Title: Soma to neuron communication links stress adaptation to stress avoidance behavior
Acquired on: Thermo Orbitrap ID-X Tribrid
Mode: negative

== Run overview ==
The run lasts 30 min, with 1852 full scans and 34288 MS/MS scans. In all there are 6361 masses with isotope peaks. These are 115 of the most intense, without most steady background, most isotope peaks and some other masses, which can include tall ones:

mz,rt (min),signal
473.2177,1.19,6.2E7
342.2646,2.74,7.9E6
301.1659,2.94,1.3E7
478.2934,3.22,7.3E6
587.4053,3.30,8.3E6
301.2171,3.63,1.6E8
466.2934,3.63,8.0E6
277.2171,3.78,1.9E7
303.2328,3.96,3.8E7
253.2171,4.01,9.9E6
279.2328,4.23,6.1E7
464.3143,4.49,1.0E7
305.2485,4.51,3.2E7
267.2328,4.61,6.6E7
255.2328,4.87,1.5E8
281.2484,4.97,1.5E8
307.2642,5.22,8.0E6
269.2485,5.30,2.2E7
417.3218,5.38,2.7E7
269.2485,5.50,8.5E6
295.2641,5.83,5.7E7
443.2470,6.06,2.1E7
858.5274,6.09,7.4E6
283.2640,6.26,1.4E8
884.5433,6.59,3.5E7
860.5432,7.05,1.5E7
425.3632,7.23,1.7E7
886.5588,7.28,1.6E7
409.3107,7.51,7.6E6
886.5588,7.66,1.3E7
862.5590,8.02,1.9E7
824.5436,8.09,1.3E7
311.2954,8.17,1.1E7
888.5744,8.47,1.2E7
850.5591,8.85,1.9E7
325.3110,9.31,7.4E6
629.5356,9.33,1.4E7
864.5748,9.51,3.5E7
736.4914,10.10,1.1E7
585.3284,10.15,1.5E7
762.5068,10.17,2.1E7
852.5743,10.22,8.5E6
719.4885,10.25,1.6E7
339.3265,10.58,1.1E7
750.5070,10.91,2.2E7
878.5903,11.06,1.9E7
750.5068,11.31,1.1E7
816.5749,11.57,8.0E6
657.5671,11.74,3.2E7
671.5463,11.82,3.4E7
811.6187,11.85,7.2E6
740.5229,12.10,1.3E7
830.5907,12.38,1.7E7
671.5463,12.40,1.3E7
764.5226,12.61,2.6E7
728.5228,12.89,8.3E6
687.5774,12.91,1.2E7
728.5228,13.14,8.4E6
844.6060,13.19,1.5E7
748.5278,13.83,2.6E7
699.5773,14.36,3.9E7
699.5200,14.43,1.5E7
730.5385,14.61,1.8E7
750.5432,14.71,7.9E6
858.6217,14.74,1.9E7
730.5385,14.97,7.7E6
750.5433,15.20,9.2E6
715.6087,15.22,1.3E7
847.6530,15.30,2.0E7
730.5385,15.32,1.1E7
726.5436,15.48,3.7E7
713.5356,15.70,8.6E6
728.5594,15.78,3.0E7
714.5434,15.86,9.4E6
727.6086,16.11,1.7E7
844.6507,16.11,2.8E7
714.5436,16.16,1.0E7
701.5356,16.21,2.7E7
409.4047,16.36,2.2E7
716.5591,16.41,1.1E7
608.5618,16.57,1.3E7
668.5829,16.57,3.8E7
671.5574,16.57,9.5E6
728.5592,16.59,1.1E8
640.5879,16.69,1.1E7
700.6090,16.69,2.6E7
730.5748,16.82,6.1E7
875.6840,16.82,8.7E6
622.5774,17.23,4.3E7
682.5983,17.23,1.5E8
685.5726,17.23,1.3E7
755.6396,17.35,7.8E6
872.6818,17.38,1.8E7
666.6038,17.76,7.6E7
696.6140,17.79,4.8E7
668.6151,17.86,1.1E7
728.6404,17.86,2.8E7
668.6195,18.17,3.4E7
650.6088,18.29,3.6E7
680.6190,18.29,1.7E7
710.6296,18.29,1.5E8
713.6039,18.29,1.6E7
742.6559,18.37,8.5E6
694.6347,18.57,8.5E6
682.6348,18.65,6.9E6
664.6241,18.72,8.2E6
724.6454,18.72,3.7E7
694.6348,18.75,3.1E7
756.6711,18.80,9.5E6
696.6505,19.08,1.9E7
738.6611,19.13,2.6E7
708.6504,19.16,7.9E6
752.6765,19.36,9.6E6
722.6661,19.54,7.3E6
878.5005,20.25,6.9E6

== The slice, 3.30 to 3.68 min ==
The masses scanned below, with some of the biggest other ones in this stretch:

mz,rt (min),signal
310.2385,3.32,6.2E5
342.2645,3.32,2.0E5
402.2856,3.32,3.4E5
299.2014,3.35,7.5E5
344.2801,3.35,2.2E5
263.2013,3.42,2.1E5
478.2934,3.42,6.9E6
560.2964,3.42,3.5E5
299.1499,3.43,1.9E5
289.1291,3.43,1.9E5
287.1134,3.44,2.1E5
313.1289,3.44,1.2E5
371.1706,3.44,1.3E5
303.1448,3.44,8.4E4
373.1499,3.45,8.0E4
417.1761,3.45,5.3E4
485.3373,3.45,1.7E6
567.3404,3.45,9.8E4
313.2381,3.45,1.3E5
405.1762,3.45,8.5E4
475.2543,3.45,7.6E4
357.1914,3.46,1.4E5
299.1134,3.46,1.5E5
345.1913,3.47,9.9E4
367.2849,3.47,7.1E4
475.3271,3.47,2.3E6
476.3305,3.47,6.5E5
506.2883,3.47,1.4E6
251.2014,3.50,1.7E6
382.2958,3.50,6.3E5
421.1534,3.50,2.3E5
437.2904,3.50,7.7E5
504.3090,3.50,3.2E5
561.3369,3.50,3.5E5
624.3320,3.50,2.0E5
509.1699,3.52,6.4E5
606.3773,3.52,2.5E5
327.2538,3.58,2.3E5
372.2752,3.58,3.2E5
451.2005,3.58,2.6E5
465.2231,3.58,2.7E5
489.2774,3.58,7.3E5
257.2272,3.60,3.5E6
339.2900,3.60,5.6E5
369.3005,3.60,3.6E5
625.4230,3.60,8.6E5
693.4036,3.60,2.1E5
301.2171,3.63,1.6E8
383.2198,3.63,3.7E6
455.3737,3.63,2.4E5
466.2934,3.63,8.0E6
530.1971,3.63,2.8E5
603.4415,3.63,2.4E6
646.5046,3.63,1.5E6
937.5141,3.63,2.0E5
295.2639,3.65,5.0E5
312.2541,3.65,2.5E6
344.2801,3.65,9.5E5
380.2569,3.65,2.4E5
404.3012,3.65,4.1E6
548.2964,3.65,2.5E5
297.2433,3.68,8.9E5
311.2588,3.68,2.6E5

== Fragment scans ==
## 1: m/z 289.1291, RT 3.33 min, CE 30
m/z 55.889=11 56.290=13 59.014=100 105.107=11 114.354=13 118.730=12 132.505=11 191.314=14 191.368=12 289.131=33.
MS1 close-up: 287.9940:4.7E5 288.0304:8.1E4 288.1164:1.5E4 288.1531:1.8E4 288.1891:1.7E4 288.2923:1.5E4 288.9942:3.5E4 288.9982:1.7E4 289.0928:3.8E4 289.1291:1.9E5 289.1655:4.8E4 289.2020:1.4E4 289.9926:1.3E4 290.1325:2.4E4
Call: Composition C13H21O7-; not identified further. A better scan would help confirm this. (p = 0.95).
Peaks:
  m/z 289.131 precursor
  m/z 59.014 C2H3O2-

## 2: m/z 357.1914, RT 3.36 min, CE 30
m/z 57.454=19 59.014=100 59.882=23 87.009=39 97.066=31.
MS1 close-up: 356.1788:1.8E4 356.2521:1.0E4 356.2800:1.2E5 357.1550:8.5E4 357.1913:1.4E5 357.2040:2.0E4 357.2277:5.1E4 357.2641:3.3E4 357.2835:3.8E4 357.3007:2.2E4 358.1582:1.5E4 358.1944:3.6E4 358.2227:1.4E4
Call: Composition C18H29O7-; not identified further. (p = 0.98) The spectrum may be mixed.
Peaks:
  m/z 97.066 C6H9O-
  m/z 87.009 C3H3O3-
  m/z 59.014 C2H3O2-

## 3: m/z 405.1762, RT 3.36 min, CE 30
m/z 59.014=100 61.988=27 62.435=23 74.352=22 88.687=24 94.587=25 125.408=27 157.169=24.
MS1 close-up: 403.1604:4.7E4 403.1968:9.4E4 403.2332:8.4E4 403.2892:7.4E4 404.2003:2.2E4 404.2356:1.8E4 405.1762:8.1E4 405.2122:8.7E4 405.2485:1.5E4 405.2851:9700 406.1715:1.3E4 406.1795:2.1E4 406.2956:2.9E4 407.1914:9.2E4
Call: Ion formula probably C18H29O10-. Much of the strong signal is not assigned to this ion. The spectrum may be mixed.

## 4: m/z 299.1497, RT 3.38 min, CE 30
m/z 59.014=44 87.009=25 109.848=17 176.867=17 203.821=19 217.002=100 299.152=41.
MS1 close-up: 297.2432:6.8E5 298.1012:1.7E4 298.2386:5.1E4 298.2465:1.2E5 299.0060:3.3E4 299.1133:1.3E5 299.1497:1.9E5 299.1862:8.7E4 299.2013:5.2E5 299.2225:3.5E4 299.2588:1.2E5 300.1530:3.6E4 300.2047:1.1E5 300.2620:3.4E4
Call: Composition C15H23O6-; not identified further. Another ion of the same compound would help confirm this. The spectrum may be mixed.

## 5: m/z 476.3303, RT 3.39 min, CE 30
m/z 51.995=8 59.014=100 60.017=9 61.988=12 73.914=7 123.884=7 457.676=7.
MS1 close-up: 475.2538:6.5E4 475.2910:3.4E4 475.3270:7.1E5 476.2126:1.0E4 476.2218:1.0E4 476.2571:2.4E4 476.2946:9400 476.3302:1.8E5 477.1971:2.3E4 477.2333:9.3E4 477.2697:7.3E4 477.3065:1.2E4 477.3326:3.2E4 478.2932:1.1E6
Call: Ion formula probably C25H47O8-. The selected precursor is its M+1 isotope peak. (p = 0.82)

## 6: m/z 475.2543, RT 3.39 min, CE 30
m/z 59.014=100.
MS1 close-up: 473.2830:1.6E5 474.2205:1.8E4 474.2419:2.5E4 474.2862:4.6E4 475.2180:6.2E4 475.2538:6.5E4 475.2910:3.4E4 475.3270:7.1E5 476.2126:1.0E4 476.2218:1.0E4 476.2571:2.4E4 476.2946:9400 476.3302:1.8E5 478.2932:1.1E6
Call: Composition C23H39O10-; not identified further. A better scan would help confirm this. (p = 0.94) The spectrum may be mixed.
Peaks:
  m/z 59.014 C2H3O2-

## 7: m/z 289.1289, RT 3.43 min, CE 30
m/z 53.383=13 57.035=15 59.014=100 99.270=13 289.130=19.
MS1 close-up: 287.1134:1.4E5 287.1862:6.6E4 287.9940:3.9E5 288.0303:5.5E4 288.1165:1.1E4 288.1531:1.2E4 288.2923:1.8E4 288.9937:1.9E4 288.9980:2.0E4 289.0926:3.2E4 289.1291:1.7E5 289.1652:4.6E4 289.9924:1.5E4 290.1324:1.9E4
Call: Ion formula probably C13H21O7-. (p = 0.88).
Peaks:
  m/z 289.130 precursor
  m/z 59.014 C2H3O2-
  m/z 57.035 C3H5O-

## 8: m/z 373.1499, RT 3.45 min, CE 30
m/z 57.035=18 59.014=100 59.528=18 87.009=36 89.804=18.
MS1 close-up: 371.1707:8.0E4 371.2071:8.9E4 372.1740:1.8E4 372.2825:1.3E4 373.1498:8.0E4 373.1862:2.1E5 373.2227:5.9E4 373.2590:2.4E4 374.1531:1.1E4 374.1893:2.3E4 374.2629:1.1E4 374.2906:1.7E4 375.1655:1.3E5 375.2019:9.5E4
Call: Ion formula probably C17H25O9-. A better scan would help confirm this. (p = 0.79) The spectrum may be mixed.
Peaks:
  m/z 87.009 C3H3O3-
  m/z 59.014 C2H3O2-
  m/z 57.035 C3H5O-

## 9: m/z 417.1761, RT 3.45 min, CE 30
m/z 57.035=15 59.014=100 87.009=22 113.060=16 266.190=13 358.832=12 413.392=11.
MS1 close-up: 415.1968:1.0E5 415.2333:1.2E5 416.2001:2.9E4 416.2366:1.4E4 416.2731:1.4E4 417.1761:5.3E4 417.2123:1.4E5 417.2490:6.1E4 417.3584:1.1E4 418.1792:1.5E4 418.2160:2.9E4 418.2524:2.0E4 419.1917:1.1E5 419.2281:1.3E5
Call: Composition C19H29O10-; not identified further. (p = 0.98).
Peaks:
  m/z 113.060 C6H9O2-
  m/z 87.009 C3H3O3-
  m/z 59.014 C2H3O2-
  m/z 57.035 C3H5O-

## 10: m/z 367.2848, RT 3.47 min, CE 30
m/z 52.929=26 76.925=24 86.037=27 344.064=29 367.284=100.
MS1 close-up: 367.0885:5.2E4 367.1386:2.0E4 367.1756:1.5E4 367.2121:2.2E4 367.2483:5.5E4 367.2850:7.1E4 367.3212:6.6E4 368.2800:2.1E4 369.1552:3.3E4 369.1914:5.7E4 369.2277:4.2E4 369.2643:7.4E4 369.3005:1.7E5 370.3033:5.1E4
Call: Ion formula probably C22H39O4-. A better scan would help confirm this. The spectrum may be mixed.

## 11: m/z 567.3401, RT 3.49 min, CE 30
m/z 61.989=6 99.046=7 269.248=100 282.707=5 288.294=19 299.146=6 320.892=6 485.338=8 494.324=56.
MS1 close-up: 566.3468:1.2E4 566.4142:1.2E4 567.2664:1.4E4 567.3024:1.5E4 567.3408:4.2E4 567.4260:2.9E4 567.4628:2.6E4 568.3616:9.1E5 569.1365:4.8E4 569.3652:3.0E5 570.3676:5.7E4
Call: Candidate ion formulas, none certain: C26H52N2O9P-, score 0.16. The spectrum may be mixed.

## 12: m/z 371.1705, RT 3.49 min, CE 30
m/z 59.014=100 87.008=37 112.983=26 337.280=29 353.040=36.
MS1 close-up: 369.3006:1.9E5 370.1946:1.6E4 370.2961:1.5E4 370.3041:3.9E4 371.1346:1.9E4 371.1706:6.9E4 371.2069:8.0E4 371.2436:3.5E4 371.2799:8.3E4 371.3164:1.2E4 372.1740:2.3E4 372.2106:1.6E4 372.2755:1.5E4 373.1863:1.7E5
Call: Ion formula probably C18H27O8-. (p = 0.89) The spectrum may be mixed.
Peaks:
  m/z 87.008 C3H3O3-
  m/z 59.014 C2H3O2-

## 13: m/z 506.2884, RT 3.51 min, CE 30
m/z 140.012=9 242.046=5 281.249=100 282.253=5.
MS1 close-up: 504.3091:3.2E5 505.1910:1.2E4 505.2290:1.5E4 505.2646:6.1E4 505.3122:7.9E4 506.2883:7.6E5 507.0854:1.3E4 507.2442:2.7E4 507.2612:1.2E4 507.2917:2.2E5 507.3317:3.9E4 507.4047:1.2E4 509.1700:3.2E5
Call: Ion C24H45NO8P-, likely [M-H]- of C24H46NO8P; structure open. (p = 0.98). Likely class: Glycerophospholipids.
Peaks:
  m/z 281.249 C18H33O2-
  m/z 140.012 C2H7NO4P-
Chance of each structure for C24H46NO8P [M-H]-:
  CCCCCCCCC=CCCCCCCCC(=O)OCC(COP(=O)(O)OCCN)OC=O (in silico): 15%
  CCCCCCCCC=CCCCCCCCC(=O)OC(COC=O)COP(=O)(O)OCCN (in silico): 8%
  other: 77%

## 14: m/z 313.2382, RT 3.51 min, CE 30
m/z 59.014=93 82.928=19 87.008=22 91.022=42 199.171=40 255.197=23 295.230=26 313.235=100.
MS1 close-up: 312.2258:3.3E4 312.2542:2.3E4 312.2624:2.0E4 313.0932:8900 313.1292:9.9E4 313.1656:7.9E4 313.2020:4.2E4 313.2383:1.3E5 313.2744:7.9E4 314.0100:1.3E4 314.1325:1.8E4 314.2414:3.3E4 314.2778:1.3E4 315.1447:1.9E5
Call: No confident match or formula. The spectrum may be mixed.

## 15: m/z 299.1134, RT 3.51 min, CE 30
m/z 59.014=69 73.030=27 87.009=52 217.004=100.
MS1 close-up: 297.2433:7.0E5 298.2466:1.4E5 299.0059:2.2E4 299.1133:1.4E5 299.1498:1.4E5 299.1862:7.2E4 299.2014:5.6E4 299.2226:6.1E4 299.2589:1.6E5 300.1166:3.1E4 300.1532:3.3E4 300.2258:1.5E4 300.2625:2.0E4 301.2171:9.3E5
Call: Composition C14H19O7-; not identified further. A better scan would help confirm this. (p = 0.90) The spectrum may be mixed.
Peaks:
  m/z 87.009 C3H3O3-
  m/z 73.030 C3H5O2-
  m/z 59.014 C2H3O2-

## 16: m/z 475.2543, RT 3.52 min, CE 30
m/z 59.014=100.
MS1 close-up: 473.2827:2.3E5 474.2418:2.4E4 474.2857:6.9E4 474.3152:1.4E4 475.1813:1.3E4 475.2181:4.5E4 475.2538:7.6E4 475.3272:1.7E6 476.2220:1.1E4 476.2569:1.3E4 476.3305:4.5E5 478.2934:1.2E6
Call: Composition C23H39O10-; not identified further. A better scan would help confirm this. (p = 0.91) The spectrum may be mixed.
Peaks:
  m/z 59.014 C2H3O2-

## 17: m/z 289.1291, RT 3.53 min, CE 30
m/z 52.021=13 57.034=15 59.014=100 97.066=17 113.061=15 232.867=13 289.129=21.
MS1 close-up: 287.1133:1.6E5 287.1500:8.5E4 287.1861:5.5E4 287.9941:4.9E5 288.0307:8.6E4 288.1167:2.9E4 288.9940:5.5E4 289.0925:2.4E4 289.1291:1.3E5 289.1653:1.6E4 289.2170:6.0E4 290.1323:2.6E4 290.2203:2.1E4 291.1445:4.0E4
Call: Ion formula probably C13H21O7-. (p = 0.77) The spectrum may be mixed.
Peaks:
  m/z 289.129 precursor
  m/z 113.061 C6H9O2-
  m/z 97.066 C6H9O-
  m/z 59.014 C2H3O2-
  m/z 57.034 C3H5O-

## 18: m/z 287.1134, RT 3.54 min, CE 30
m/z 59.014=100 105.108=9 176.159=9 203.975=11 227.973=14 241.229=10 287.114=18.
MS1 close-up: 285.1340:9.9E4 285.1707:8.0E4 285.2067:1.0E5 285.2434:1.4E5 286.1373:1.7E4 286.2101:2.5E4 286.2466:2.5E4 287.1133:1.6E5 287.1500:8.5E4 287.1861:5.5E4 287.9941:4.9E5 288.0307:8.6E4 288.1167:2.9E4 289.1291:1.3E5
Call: Composition C13H19O7-; not identified further. A better scan would help confirm this. (p = 0.92).
Peaks:
  m/z 287.114 precursor
  m/z 59.014 C2H3O2-

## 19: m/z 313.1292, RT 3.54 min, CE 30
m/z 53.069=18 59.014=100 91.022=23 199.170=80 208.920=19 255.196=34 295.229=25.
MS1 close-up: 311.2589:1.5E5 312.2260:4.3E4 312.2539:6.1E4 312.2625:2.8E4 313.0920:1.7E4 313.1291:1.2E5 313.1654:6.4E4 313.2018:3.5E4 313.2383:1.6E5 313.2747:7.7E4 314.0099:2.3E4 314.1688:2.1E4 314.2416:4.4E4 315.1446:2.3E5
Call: Composition C15H21O7-; not identified further. A better scan would help confirm this. The spectrum may be mixed.

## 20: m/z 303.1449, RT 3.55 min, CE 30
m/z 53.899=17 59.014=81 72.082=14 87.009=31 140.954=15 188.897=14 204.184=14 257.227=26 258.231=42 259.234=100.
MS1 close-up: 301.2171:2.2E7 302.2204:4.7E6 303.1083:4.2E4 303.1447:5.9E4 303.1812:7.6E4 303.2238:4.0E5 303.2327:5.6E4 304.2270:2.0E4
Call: Composition C14H23O7-; not identified further. A better scan would help confirm this. The spectrum may be mixed.

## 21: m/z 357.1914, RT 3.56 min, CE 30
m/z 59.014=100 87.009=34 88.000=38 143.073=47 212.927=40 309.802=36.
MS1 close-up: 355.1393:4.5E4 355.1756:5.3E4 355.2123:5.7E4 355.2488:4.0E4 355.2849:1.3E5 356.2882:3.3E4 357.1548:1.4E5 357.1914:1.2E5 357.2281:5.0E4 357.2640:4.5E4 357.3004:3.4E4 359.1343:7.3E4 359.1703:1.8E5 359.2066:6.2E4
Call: Composition C18H29O7-; not identified further. A better scan would help confirm this. The spectrum may be mixed.

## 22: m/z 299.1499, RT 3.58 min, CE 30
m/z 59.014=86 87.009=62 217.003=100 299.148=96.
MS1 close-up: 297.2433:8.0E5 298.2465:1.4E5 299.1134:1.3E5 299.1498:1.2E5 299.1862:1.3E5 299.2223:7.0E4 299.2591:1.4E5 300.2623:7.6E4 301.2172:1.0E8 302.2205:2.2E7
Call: Ion formula probably C15H23O6-. Another ion of the same compound would help confirm this. (p = 0.87) The spectrum may be mixed.
Peaks:
  m/z 299.148 precursor
  m/z 87.009 C3H3O3-
  m/z 59.014 C2H3O2-

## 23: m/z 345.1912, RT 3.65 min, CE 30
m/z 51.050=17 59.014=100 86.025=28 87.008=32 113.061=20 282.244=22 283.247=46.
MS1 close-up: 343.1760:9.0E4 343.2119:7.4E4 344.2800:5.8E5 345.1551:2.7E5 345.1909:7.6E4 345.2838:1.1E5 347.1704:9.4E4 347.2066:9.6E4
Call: Composition C17H29O7-; not identified further. A better scan would help confirm this. (p = 0.97) The spectrum may be mixed.
Peaks:
  m/z 113.061 C6H9O2-
  m/z 87.008 C3H3O3-
  m/z 59.014 C2H3O2-

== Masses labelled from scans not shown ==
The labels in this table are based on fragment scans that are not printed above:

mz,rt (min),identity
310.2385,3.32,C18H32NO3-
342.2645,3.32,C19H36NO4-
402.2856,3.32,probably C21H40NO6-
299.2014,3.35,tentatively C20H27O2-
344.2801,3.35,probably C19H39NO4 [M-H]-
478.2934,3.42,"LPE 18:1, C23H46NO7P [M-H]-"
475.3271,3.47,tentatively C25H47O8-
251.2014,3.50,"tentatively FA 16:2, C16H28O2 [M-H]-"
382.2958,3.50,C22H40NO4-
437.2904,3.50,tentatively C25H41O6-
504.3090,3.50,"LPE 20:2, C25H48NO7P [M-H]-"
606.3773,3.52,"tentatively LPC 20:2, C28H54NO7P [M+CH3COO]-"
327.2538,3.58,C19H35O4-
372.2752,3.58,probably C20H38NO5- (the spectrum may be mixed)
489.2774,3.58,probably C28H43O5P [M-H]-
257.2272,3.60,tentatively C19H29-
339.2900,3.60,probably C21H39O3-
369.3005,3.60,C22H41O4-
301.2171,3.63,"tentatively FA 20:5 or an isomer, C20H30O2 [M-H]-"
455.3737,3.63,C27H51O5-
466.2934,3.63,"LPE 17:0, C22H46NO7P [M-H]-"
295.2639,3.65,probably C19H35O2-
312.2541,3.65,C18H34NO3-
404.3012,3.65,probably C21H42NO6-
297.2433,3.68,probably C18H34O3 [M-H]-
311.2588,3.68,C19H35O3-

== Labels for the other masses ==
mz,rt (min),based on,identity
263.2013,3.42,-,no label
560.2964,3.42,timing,probably [M-H+CH3COONa]- of the molecule that gives 478.2934 (LPE 18:1)
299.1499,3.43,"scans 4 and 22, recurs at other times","probably C15H23O6- (the spectrum may be mixed) (perhaps background, or a peak's tail)"
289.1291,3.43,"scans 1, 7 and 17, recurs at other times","probably C13H21O7- (perhaps background, or a peak's tail)"
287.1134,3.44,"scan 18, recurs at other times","probably C13H19O7- (perhaps background, or a peak's tail)"
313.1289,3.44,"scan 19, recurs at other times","probably C15H21O7- (the spectrum may be mixed) (perhaps background, or a peak's tail)"
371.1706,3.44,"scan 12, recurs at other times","tentatively C18H27O8- (the spectrum may be mixed) (perhaps background, or a peak's tail)"
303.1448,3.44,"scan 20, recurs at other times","probably C14H23O7- (the spectrum may be mixed) (perhaps background, or a peak's tail)"
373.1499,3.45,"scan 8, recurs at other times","tentatively C17H25O9- (the spectrum may be mixed) (perhaps background, or a peak's tail)"
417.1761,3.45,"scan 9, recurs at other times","C19H29O10- (perhaps background, or a peak's tail)"
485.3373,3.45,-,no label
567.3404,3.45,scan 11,no label
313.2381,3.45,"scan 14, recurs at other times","no label (perhaps background, or a peak's tail)"
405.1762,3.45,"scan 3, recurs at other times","tentatively C18H29O10- (the spectrum may be mixed) (perhaps background, or a peak's tail)"
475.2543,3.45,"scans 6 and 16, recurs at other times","probably C23H39O10- (the spectrum may be mixed) (perhaps background, or a peak's tail)"
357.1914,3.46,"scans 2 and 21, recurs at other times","C18H29O7- (the spectrum may be mixed) (perhaps background, or a peak's tail)"
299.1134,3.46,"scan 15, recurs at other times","probably C14H19O7- (the spectrum may be mixed) (perhaps background, or a peak's tail)"
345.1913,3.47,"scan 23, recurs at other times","probably C17H29O7- (the spectrum may be mixed) (perhaps background, or a peak's tail)"
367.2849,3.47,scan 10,tentatively C22H39O4- (the spectrum may be mixed)
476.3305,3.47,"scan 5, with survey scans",probably an isotope peak of 475.3271
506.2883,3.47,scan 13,probably C24H46NO8P [M-H]-
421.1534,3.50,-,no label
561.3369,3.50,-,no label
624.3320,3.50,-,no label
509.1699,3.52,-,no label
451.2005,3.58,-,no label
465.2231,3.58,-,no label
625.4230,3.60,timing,probably [2M+Na-2H]- of the molecule that gives 301.2171 (tentatively FA 20:5 or an isomer)
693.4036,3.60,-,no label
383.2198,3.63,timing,probably [M-H+CH3COONa]- of the molecule that gives 301.2171 (tentatively FA 20:5 or an isomer)
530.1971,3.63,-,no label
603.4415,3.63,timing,probably [2M-H]- of the molecule that gives 301.2171 (tentatively FA 20:5 or an isomer)
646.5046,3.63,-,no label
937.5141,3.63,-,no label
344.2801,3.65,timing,probably [M-H]- of the molecule that gives 404.3012 (C19H39NO4)
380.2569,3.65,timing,probably [M+Cl]- of the molecule that gives 404.3012 (C19H39NO4)
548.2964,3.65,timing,probably [M-H+CH3COONa]- of the molecule that gives 466.2934 (LPE 17:0)

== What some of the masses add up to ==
- At 3.42 min, 2 masses probably come from one molecule, LPE 18:1 (C23H46NO7P): 478.2934 [M-H]- and 560.2964 [M-H+CH3COONa]-.
- At 3.63 min, 2 masses probably come from one molecule, LPE 17:0 (C22H46NO7P): 466.2934 [M-H]- and 548.2964 [M-H+CH3COONa]-.
- At 3.63 min, 4 masses probably come from one molecule, tentatively FA 20:5 or an isomer (C20H30O2): 301.2171 [M-H]-, 383.2198 [M-H+CH3COONa]-, 603.4415 [2M-H]- and 625.4230 [2M+Na-2H]-.
- At 3.65 min, 3 masses probably come from one molecule, C19H39NO4: 404.3012 [M+CH3COO]-, 344.2801 [M-H]- and 380.2569 [M+Cl]-.